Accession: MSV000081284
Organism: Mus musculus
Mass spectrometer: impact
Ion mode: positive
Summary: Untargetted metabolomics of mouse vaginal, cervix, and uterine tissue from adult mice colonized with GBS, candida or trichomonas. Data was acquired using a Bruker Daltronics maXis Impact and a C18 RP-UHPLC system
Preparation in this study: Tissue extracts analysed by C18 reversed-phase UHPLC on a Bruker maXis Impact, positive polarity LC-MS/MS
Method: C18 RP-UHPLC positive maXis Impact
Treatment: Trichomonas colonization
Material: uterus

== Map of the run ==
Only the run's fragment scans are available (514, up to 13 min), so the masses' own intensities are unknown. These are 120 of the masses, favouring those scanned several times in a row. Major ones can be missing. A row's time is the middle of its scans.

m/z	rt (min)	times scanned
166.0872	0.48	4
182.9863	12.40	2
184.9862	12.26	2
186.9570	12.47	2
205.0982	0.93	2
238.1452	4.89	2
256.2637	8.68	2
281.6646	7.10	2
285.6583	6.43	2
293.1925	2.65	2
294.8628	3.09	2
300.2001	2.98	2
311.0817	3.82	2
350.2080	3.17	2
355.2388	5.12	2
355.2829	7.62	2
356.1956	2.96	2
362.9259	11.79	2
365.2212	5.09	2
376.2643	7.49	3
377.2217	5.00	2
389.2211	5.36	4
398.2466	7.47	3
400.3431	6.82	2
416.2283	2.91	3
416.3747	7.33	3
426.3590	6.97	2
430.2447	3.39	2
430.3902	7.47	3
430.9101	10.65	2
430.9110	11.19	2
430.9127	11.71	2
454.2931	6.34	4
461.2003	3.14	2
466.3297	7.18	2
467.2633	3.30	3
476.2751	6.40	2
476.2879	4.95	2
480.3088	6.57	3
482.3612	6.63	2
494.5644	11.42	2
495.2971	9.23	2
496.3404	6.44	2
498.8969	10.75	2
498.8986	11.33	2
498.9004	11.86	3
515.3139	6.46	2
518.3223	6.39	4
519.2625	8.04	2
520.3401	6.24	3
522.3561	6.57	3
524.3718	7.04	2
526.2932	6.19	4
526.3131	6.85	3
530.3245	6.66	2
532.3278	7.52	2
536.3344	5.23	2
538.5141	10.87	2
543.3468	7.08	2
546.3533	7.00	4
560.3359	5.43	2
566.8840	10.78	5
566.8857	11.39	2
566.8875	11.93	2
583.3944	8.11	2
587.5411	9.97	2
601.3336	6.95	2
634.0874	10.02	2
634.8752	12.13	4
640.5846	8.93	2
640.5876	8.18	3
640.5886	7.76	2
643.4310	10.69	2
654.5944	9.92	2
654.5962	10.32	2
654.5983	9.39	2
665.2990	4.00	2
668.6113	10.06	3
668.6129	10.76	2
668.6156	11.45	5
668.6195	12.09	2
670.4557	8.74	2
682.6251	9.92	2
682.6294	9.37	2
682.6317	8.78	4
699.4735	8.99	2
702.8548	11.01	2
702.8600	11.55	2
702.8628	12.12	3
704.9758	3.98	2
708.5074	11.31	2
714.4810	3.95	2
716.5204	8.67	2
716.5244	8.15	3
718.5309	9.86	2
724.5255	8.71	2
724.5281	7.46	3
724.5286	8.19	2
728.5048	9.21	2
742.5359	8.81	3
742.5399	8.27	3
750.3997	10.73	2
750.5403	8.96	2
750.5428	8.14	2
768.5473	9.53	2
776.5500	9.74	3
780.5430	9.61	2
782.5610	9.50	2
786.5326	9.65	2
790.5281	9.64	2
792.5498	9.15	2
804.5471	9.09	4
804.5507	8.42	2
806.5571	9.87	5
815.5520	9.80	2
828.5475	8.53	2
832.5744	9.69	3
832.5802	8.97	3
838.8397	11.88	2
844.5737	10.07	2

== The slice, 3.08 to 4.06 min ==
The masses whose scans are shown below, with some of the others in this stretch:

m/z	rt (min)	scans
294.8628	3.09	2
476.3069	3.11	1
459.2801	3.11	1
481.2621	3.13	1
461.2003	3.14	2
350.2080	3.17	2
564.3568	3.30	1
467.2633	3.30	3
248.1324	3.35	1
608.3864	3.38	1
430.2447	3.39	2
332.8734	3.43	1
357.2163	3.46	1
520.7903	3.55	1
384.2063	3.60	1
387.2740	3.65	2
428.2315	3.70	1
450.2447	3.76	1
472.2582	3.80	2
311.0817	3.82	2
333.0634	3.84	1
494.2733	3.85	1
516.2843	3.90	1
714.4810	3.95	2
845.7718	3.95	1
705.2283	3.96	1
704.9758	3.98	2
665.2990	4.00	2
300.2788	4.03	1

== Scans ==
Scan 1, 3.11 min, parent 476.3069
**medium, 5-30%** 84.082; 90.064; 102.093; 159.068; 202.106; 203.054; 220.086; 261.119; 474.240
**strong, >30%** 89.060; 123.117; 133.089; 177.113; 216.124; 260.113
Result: Best ion formula, uncertain: C20H46NO11+. Another ion of the same compound would help confirm this. Confidence 0.72.
Assigned peaks:
  216.124 = C10H18NO4+
  177.113 = C8H17O4+
  123.117 = C9H15+
  89.060 = C4H9O2+

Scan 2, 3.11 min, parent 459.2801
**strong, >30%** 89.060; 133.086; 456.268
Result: Best ion formula, uncertain: C20H43O11+. Confidence 0.78. Likely class: Organooxygen compounds.
Assigned peaks:
  133.086 = C6H13O3+
  89.060 = C4H9O2+

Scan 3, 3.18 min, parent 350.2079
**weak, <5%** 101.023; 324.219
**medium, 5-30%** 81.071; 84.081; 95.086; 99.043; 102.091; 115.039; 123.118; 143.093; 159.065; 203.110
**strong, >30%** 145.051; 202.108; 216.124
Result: Likely formula C18H27N3O4 ([M+H]+, ion C18H28N3O4+). A better scan would help confirm this. Confidence 0.75.
Assigned peaks:
  216.124 = C10H18NO4+ loss of C8H10N2
  202.108 = C9H16NO4+ loss of C9H12N2
  145.051 = C6H9O4+
  123.118 = C9H15+
  115.039 = C5H7O3+
  102.091 = C5H12NO+
  101.023 = C4H5O3+
  95.086 = C7H11+
  84.081 = C5H10N+
  81.071 = C6H9+
Ranked candidates for C18H27N3O4 [M+H]+:
  Leu-Ala-Phe, CC(C)CC(N)C(=O)NC(C)C(=O)NC(Cc1ccccc1)C(=O)O: 0.06
  Phe-Ala-Ile, CCC(C)C(NC(=O)C(C)NC(=O)C(N)Cc1ccccc1)C(=O)O: 0.06
  Phe-Ile-Ala, CCC(C)C(NC(=O)C(N)Cc1ccccc1)C(=O)NC(C)C(=O)O: 0.04
  Ala-Phe-Leu, CC(C)CC(NC(=O)C(Cc1ccccc1)NC(=O)C(C)N)C(=O)O: 0.04
  Phe-Leu-Ala, CC(C)CC(NC(=O)C(N)Cc1ccccc1)C(=O)NC(C)C(=O)O: 0.04
  something else: 0.76

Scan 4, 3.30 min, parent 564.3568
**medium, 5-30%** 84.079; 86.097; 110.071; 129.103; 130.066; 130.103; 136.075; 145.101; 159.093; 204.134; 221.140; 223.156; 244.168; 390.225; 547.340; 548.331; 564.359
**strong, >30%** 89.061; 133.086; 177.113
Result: Likely dodecaethylene glycol, OCCOCCOCCOCCOCCOCCOCCOCCOCCOCCOCCOCCO (C24H50O13, [M+NH4]+). Confidence 0.79. Likely class: Organooxygen compounds.
Assigned peaks:
  564.359 = C24H54NO13+ (precursor)
  548.331 = C23H50NO13+ loss of CH4
  223.156 = C10H23O5+ (piece *CCOCCOCCOCCOCCO)
  221.140 = C10H21O5+ (piece *CCOCCOCCOCCOCCO)
  177.113 = C8H17O4+ (piece *CCOCCOCCOCCO)
  133.086 = C6H13O3+ (piece *CCOCCOCCO)
  89.061 = C4H9O2+ (piece *CCOCCO)
Ranked candidates for C24H50O13 [M+NH4]+:
  dodecaethylene glycol, OCCOCCOCCOCCOCCOCCOCCOCCOCCOCCOCCOCCO: 0.79
  something else: 0.21

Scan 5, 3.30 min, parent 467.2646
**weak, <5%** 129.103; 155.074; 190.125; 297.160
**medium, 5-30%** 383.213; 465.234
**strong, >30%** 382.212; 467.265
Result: Best ion formula, uncertain: C24H36N4NaO4+. Confidence 0.56.
Assigned peaks:
  467.265 = C24H36N4NaO4+ (precursor)
  382.212 = C20H29N3NaO3+ loss of C4H7NO
  297.160 = C16H22N2NaO2+ loss of C8H14N2O2
  129.103 = C6H13N2O+
Ranked candidates for C24H36N4O4 [M+Na]+:
  CCCNC(=O)N(C)CC1Oc2ncc(C3=CCCC3)cc2C(=O)N(C(C)CO)CC1C: 0.07
  CC(C)NC(=O)N1CCC(CC(=O)O)C(CCN2CC3CC(C2)c2cccc(=O)n2C3)C1: 0.04
  something else: 0.89

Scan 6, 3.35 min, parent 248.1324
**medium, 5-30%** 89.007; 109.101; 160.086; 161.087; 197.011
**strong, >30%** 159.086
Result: Composition C11H22NO3S+; not identified further. Confidence 0.97. Likely class: Carboxylic acids and derivatives.
Assigned peaks:
  159.086 = C8H15OS+ loss of C3H7NO2
  109.101 = C8H13+ loss of C3H9NO3S

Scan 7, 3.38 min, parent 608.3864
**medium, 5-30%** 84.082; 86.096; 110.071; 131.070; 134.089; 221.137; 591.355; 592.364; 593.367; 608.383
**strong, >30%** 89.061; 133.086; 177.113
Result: Composition C26H58NO14+; not identified further. Confidence 1.00. Likely class: Organooxygen compounds.
Assigned peaks:
  608.383 = C26H58NO14+ (precursor)
  177.113 = C8H17O4+
  133.086 = C6H13O3+
  89.061 = C4H9O2+

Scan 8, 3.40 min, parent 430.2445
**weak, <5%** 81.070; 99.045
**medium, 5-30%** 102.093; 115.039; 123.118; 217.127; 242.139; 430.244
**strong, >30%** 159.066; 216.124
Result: Likely COC(=O)CCC(=O)OCCN1C(C)(C)CC(OC(=O)CCC(=O)OC)CC1(C)C (C21H35NO8, [M+H]+). Confidence 0.78. Likely class: Carboxylic acids and derivatives.
Assigned peaks:
  430.244 = C21H36NO8+ (precursor)
  242.139 = C12H20NO4+ loss of C9H16O4
  216.124 = C10H18NO4+
  159.066 = C7H11O4+ (piece *CCOC(=O)CCC(=O)OC)
  123.118 = C9H15+
  115.039 = C5H7O3+ (piece *C(=O)CCC(=O)OC)
  102.093 = C5H12NO+
  99.045 = C5H7O2+
  81.070 = C6H9+
Ranked candidates for C21H35NO8 [M+H]+:
  COC(=O)CCC(=O)OCCN1C(C)(C)CC(OC(=O)CCC(=O)OC)CC1(C)C: 0.78
  something else: 0.22

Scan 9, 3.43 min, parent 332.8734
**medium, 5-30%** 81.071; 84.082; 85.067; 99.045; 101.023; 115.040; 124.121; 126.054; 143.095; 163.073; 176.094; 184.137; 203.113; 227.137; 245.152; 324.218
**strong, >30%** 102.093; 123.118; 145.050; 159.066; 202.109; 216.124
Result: Low-mass fragments fit 123.118 C9H15+, 115.040 C5H7O3+, 102.093 C5H12NO+, 101.023 C4H5O3+, 99.045 C5H7O2+, 84.082 C5H10N+.

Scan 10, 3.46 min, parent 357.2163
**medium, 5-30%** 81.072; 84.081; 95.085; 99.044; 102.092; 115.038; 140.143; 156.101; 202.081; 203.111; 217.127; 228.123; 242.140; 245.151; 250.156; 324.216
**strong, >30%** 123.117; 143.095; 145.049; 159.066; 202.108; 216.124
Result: Reads as magnesium adduct ion (MgC17H34N2O2Cl+). Confidence 0.51.

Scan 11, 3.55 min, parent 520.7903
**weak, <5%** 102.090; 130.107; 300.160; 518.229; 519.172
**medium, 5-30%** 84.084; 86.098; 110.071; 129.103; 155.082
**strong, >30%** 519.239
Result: Low-mass fragments fit 155.082 C7H11N2O2+, 129.103 C6H13N2O+, 110.071 C5H8N3+.

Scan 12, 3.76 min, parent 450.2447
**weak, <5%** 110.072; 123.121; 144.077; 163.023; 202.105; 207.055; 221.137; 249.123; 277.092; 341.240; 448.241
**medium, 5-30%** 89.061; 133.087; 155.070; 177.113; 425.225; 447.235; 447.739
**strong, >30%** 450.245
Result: Low-mass fragments fit 144.077 C5H10N3O2+, 133.087 C6H13O3+, 110.072 C5H8N3+, 89.061 C4H9O2+.

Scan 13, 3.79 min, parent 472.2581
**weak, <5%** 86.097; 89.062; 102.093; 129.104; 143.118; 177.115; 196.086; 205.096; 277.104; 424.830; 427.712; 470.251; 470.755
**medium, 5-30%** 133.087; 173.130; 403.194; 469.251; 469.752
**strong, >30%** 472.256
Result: Low-mass fragments fit 133.087 C6H13O3+, 129.104 C6H13N2O+, 86.097 C5H12N+.

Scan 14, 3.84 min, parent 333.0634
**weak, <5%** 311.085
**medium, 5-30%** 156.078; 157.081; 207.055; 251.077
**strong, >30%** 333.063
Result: Likely formula C12H14N4O4S ([M+Na]+, ion C12H14N4NaO4S+). A better scan would help confirm this. Confidence 0.79.
Assigned peaks:
  333.063 = C12H14N4NaO4S+ (precursor)
  251.077 = C8H12N4NaO4+ loss of C4H2S
  207.055 = C11H8N2NaO+ loss of CH6N2O3S
  156.078 = C6H10N3O2+ loss of C6H4NNaO2S
Ranked candidates for C12H14N4O4S [M+Na]+:
  Sulfadoxine, COc1ncnc(NS(=O)(=O)c2ccc(N)cc2)c1OC: 0.18
  Sulfadimethoxine, COc1cc(NS(=O)(=O)c2ccc(N)cc2)nc(OC)n1: 0.12
  something else: 0.70

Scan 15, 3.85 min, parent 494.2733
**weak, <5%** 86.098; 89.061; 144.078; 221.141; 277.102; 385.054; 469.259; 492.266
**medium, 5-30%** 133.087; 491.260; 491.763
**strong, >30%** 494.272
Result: Low-mass fragments fit 144.078 C5H10N3O2+, 133.087 C6H13O3+.

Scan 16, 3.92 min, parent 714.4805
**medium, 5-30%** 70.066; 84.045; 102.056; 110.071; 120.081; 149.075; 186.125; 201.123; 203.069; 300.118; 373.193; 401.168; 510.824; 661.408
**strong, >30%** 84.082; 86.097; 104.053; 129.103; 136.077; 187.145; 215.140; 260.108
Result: Low-mass fragments fit 136.077 C8H10NO+, 129.103 C6H13N2O+, 120.081 C8H10N+, 110.071 C5H8N3+, 102.056 C4H8NO2+, 86.097 C5H12N+, 84.082 C5H10N+, 84.045 C4H6NO+.

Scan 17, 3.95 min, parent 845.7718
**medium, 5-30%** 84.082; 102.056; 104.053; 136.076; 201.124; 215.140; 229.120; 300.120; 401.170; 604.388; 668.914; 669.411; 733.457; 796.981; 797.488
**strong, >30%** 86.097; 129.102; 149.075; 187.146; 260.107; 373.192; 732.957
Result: Low-mass fragments fit 102.056 C4H8NO2+, 86.097 C5H12N+, 84.082 C5H10N+.

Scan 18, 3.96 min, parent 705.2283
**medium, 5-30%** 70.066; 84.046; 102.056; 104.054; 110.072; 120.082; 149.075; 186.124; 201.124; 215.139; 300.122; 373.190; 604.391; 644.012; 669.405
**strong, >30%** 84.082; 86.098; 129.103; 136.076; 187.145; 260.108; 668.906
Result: Low-mass fragments fit 129.103 C6H13N2O+, 120.082 C8H10N+, 110.072 C5H8N3+, 102.056 C4H8NO2+, 84.082 C5H10N+, 84.046 C4H6NO+.

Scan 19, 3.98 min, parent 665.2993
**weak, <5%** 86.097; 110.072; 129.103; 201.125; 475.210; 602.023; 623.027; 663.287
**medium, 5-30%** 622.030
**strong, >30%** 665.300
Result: Low-mass fragments fit 129.103 C6H13N2O+, 86.097 C5H12N+.

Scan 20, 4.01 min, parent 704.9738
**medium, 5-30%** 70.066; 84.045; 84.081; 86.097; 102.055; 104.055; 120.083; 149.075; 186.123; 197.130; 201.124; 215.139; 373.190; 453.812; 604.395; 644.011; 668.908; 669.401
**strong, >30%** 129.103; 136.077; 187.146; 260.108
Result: Best formula C18H21BrF2N4O16 as [M+K]+; not identified further.
Assigned peaks:
  201.124 = C9H17N2O3+
  187.146 = C9H19N2O2+
  129.103 = C6H13N2O+
  120.083 = C5H11FNO+
  102.055 = C4H8NO2+
  86.097 = C5H12N+
  84.081 = C5H10N+
  84.045 = C4H6NO+
  70.066 = C4H8N+

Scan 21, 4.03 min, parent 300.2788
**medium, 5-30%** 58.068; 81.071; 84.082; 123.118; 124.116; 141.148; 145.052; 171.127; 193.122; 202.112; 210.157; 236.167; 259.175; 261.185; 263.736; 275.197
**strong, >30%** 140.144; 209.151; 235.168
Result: No confident match or formula.

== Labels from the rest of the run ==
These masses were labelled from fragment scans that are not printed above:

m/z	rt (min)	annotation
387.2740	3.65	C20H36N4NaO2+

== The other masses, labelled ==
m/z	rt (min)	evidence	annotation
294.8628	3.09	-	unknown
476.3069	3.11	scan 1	tentatively C20H46NO11+
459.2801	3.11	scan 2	tentatively C20H43O11+
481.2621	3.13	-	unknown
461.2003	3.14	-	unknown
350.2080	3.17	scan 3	probably C18H27N3O4 [M+H]+
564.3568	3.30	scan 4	likely dodecaethylene glycol, C24H50O13 [M+NH4]+, usually a lab contaminant
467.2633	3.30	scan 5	tentatively C24H36N4NaO4+
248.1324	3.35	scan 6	C11H22NO3S+
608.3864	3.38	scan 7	C26H58NO14+
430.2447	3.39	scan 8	likely COC(=O)CCC(=O)OCCN1C(C)(C)CC(OC(=O)CCC(=O)OC)CC1(C)C, C21H35NO8 [M+H]+, usually a lab contaminant
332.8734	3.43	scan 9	unknown
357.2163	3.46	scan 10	probably a magnesium adduct ion
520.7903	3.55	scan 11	unknown
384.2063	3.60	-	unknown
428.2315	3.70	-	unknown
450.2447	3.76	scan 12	unknown
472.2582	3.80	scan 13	unknown
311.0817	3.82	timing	probably [M+H]+ of the molecule that gives 333.0634 (C12H14N4O4S)
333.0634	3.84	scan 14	probably C12H14N4O4S [M+Na]+
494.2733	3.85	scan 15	unknown
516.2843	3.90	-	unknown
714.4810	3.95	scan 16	unknown
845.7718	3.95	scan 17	unknown
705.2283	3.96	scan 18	unknown
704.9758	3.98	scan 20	probably C18H21BrF2N4O16 [M+K]+
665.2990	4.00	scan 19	unknown
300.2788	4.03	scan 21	unknown

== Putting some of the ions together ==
- At 3.84 min, 2 masses probably come from one molecule, C12H14N4O4S: 333.0634 [M+Na]+ and 311.0817 [M+H]+.